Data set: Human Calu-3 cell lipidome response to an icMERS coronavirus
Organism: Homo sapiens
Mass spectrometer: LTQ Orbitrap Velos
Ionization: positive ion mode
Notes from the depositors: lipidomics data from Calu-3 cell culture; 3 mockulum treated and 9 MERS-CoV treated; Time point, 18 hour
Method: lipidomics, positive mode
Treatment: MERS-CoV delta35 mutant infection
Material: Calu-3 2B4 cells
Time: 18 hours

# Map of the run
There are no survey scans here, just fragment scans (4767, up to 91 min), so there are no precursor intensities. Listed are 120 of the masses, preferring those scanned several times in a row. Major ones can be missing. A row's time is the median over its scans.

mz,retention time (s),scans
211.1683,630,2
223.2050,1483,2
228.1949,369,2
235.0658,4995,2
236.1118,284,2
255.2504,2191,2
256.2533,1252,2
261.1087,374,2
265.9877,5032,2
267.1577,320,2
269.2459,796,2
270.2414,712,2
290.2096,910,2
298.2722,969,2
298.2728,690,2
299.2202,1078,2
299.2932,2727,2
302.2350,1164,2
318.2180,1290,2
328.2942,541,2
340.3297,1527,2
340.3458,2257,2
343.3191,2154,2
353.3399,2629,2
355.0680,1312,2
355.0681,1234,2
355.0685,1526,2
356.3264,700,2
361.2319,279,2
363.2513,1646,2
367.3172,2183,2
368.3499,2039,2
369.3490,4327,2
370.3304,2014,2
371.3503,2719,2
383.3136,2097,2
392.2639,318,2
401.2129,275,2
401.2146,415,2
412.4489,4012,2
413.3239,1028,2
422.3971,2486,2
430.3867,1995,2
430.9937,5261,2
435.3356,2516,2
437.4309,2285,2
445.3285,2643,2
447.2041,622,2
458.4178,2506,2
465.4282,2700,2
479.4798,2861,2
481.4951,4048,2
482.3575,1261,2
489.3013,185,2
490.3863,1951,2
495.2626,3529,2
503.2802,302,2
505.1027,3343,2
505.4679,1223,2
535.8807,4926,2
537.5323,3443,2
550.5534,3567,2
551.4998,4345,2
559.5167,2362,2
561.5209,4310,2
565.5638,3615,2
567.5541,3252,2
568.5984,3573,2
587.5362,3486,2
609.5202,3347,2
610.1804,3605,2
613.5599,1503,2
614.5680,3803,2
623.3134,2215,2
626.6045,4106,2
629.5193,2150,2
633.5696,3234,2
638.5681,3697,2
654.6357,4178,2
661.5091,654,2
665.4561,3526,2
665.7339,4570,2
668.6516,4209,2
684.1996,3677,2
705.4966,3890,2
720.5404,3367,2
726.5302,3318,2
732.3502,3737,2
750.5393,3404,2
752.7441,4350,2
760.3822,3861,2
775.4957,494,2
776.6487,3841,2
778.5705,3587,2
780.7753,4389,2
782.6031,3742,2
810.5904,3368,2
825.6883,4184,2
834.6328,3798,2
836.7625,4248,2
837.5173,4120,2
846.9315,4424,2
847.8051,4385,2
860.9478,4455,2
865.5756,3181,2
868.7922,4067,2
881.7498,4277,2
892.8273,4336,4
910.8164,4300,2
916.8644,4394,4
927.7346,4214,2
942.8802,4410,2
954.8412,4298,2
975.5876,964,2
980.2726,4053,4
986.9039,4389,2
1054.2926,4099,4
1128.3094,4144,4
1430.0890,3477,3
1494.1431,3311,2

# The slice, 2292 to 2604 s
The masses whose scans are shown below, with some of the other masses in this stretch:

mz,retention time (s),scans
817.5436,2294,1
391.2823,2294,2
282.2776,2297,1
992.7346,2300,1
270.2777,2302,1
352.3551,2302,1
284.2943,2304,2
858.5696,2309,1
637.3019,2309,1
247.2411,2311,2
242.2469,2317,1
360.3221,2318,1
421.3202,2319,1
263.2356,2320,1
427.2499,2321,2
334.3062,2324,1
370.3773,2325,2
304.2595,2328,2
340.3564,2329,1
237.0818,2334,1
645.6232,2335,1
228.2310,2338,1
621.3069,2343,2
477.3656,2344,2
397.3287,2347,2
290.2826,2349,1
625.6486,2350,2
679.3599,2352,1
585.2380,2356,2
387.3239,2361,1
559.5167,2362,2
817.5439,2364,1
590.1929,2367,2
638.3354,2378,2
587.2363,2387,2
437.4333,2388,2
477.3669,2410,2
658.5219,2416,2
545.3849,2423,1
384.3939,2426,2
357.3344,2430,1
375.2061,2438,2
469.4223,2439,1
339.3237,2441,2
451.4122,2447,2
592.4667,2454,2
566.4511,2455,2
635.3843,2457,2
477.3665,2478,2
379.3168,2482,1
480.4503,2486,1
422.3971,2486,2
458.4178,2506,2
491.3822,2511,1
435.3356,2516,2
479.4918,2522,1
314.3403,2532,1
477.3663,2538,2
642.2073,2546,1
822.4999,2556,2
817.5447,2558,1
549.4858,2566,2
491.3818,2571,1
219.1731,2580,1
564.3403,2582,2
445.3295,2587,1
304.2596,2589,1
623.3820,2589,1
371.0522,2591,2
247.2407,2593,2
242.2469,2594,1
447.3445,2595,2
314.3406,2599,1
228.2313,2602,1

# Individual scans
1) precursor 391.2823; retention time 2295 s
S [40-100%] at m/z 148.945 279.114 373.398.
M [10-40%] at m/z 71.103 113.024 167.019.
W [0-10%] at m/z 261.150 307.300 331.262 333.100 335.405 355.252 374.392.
Tentative composition C24H39O4+. Much of the strong signal is not assigned to this ion.

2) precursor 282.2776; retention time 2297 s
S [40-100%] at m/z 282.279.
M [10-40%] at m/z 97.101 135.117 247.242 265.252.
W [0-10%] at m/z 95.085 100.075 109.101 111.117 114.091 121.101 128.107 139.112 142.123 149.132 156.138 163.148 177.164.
A weak lead: FA 18:1 amide, C18H35NO, [M+H]+.
Peak formulas, by exact mass:
  m/z 95.085 C7H11+
  m/z 97.101 C7H13+
  m/z 100.075 C5H10NO+
  m/z 109.101 C8H13+
  m/z 111.117 C8H15+
  m/z 114.091 C6H12NO+
  m/z 121.101 C9H13+
  m/z 128.107 C7H14NO+
  m/z 135.117 C10H15+
  m/z 139.112 C9H15O+
  m/z 142.123 C8H16NO+
  m/z 149.132 C11H17+
  m/z 156.138 C9H18NO+
  m/z 247.242 C18H31+
  m/z 265.252 C18H33O+
  m/z 282.279 C18H36NO+ (precursor)

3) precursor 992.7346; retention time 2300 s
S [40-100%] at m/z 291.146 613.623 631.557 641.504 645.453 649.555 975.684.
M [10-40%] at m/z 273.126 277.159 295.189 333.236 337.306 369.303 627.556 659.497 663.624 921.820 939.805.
Tentative composition C57H102NO12+. This scan alone may not settle the call.

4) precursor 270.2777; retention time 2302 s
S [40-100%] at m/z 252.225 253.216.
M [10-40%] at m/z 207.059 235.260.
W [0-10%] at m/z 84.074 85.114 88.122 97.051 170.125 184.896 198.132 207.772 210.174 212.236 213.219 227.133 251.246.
Tentative composition C17H36NO+. Much of the strong signal is not assigned to this ion.

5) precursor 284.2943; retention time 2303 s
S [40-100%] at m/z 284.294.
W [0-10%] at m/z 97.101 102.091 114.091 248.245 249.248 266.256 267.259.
Tentative composition C18H38NO+.

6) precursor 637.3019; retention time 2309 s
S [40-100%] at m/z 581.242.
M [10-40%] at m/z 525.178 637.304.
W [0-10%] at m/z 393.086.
Mass differences fit C4H8 to 581.242. Tentative formulas, best first: C33H49O10S+, score 0.17. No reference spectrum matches.

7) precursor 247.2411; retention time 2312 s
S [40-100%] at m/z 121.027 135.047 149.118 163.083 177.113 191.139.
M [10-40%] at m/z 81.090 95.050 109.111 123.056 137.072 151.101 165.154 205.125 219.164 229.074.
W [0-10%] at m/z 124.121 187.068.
The ion is C18H31+. This scan alone may not settle the call. Much of the strong signal is not assigned to this ion.

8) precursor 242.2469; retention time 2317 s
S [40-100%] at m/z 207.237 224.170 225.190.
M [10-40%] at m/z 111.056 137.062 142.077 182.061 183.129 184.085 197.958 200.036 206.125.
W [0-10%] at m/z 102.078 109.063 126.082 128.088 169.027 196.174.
Tentative composition C15H32NO+. This scan alone may not settle the call. Much of the strong signal is not assigned to this ion.

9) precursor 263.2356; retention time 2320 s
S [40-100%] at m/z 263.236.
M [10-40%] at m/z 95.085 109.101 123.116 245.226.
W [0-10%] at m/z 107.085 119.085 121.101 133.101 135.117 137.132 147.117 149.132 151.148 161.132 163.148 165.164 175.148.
The ion is C18H31O+. Likely class: Fatty Acyls.
Peak formulas, by exact mass:
  m/z 95.085 C7H11+
  m/z 107.085 C8H11+
  m/z 109.101 C8H13+
  m/z 119.085 C9H11+
  m/z 121.101 C9H13+
  m/z 123.116 C9H15+
  m/z 133.101 C10H13+
  m/z 135.117 C10H15+
  m/z 137.132 C10H17+
  m/z 147.117 C11H15+
  m/z 149.132 C11H17+
  m/z 151.148 C11H19+
  m/z 161.132 C12H17+
  m/z 163.148 C12H19+
  m/z 165.164 C12H21+
  m/z 175.148 C13H19+
  m/z 245.226 C18H29+
  m/z 263.236 C18H31O+ (precursor)

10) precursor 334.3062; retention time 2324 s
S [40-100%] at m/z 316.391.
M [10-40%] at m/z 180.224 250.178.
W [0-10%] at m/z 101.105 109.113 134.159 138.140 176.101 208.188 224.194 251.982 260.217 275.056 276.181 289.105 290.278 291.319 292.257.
Tentative composition C20H41NNaO+. Another ion of the same compound would help confirm this.

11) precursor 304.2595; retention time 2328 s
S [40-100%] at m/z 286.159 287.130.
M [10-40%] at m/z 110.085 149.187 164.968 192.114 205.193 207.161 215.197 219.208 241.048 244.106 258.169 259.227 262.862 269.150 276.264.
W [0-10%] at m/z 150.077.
The ion is C18H35NNaO+. Another ion of the same compound would help confirm this. Much of the strong signal is not assigned to this ion.

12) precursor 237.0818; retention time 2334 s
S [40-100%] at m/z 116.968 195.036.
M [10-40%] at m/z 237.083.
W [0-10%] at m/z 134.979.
Reads as inorganic or metal-containing ion.

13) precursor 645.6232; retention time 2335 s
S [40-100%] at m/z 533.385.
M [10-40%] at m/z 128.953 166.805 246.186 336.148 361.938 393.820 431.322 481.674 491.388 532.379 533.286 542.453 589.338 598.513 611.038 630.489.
Tentative composition C40H82N2NaO2+. Another ion of the same compound would help confirm this.

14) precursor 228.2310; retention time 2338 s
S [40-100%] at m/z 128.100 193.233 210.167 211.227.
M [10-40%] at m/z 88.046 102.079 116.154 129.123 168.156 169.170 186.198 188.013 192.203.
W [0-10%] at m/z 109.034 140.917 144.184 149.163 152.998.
Tentative composition C14H30NO+. This scan alone may not settle the call. Much of the strong signal is not assigned to this ion.

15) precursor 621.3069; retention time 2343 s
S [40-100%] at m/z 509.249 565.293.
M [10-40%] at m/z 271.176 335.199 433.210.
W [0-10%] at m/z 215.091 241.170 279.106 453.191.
The ion is C33H51O7P2+. This scan alone may not settle the call.

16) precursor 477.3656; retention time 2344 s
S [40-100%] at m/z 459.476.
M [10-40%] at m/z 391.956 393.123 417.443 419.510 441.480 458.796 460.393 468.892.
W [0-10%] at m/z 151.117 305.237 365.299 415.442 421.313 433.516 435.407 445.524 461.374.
Tentative composition C28H49N2O4+. This scan alone may not settle the call.

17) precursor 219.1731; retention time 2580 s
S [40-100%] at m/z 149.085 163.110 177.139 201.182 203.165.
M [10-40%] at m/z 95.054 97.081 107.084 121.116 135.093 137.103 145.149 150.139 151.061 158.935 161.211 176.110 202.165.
No confident formula. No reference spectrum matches.

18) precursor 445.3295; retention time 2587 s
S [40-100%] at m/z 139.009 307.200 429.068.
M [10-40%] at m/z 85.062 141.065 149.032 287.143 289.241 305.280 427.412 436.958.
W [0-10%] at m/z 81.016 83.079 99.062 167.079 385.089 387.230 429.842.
Tentative composition C28H45O4+. This scan alone may not settle the call. Much of the strong signal is not assigned to this ion.

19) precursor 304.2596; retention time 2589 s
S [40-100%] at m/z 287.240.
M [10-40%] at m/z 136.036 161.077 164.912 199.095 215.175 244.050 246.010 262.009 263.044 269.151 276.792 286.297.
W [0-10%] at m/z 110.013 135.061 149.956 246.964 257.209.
The ion is C18H35NNaO+. Another ion of the same compound would help confirm this. Much of the strong signal is not assigned to this ion.

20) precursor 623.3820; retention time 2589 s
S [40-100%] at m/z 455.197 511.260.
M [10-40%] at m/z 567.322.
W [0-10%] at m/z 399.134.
Mass differences fit C4H8 to 567.322. Tentative formulas, best first: C38H56O5P+, score 0.32. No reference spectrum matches.

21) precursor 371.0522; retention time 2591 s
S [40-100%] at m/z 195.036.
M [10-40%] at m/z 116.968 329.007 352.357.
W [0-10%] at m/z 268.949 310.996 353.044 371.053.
Reads as metal adduct ion.

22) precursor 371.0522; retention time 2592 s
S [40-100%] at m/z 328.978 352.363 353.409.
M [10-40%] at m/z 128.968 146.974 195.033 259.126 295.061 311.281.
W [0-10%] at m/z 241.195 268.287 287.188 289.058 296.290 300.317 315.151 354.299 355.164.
Reads as metal adduct ion. This scan alone may not settle the call.

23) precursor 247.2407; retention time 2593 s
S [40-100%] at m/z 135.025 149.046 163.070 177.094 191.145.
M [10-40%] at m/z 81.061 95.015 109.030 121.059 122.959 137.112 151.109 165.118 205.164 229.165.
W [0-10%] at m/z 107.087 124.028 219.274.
The ion is C18H31+. This scan alone may not settle the call. Much of the strong signal is not assigned to this ion.

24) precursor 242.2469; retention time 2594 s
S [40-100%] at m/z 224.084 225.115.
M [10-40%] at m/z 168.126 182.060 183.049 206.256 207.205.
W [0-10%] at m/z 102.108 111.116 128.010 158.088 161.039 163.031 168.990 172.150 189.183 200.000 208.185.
Tentative composition C15H32NO+. This scan alone may not settle the call. Much of the strong signal is not assigned to this ion.

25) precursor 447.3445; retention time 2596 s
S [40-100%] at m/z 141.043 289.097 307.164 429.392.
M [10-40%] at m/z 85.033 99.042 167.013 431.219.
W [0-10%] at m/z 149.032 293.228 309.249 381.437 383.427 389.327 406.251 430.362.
Tentative composition C28H47O4+. This scan alone may not settle the call. Much of the strong signal is not assigned to this ion.

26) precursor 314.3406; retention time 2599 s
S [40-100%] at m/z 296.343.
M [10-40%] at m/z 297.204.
Tentative composition C20H44NO+. This scan alone may not settle the call. Much of the strong signal is not assigned to this ion.

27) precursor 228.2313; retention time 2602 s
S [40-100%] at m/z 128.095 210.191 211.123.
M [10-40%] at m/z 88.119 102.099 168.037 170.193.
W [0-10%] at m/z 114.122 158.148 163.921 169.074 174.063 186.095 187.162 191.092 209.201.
Tentative composition C14H30NO+. This scan alone may not settle the call. Much of the strong signal is not assigned to this ion.

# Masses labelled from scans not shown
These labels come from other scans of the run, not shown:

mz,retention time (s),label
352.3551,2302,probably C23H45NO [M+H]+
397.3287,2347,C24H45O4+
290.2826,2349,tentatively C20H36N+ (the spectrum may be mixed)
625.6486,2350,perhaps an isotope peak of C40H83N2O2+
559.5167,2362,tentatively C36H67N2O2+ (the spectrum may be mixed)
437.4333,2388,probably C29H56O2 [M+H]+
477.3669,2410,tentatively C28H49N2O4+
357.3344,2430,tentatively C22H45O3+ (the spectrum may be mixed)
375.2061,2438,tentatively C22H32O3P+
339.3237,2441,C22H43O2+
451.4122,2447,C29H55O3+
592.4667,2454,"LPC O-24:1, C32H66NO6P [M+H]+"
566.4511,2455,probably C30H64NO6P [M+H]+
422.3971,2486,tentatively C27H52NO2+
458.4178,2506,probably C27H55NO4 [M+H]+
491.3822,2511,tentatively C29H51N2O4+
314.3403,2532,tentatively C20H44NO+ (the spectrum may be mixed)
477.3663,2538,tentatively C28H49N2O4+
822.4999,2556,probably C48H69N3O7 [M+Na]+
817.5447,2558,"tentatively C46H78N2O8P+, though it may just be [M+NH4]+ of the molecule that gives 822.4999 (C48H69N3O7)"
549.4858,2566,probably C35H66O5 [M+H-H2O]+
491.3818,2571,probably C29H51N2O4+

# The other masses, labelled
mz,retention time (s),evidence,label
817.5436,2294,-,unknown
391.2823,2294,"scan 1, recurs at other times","tentatively C24H39O4+ (the spectrum may be mixed) (perhaps background, or a peak's tail)"
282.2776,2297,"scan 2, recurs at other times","tentatively FA 18:1 amide, C18H35NO [M+H]+, usually a lab contaminant (perhaps background, or a peak's tail)"
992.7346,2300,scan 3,tentatively C57H102NO12+
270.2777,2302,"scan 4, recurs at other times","tentatively C17H36NO+ (the spectrum may be mixed) (perhaps background, or a peak's tail)"
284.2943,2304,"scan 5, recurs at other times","tentatively C18H38NO+ (perhaps background, or a peak's tail)"
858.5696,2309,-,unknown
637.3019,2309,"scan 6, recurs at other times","unknown (perhaps background, or a peak's tail)"
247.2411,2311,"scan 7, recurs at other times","probably C18H31+ (the spectrum may be mixed) (perhaps background, or a peak's tail)"
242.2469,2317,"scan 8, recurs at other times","tentatively C15H32NO+ (the spectrum may be mixed) (perhaps background, or a peak's tail)"
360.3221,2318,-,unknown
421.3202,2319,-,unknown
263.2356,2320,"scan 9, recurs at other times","C18H31O+ (perhaps background, or a peak's tail)"
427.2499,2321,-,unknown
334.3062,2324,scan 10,tentatively C20H41NNaO+
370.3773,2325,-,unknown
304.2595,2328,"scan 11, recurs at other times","probably C18H35NNaO+ (the spectrum may be mixed) (perhaps background, or a peak's tail)"
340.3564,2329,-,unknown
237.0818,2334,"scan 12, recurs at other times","probably an inorganic or metal-containing ion (perhaps background, or a peak's tail)"
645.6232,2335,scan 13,tentatively C40H82N2NaO2+
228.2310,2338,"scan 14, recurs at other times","tentatively C14H30NO+ (the spectrum may be mixed) (perhaps background, or a peak's tail)"
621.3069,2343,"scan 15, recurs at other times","probably C33H51O7P2+ (perhaps background, or a peak's tail)"
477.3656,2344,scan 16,tentatively C28H49N2O4+
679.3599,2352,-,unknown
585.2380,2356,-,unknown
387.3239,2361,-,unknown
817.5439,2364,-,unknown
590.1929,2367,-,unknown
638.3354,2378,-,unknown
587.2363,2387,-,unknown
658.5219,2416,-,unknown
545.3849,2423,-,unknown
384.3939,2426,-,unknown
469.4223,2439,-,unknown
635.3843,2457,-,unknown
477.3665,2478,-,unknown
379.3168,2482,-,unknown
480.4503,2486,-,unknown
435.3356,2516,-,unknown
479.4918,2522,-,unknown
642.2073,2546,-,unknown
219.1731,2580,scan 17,unknown
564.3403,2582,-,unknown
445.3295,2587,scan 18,tentatively C28H45O4+ (the spectrum may be mixed)
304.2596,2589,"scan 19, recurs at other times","probably C18H35NNaO+ (the spectrum may be mixed) (perhaps background, or a peak's tail)"
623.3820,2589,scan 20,unknown
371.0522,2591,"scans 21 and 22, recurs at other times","probably a metal adduct ion (perhaps background, or a peak's tail)"
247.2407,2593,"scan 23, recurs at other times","probably C18H31+ (the spectrum may be mixed) (perhaps background, or a peak's tail)"
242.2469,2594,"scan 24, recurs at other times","tentatively C15H32NO+ (the spectrum may be mixed) (perhaps background, or a peak's tail)"
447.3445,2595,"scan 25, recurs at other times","tentatively C28H47O4+ (the spectrum may be mixed) (perhaps background, or a peak's tail)"
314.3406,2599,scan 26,tentatively C20H44NO+ (the spectrum may be mixed)
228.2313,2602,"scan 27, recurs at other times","tentatively C14H30NO+ (the spectrum may be mixed) (perhaps background, or a peak's tail)"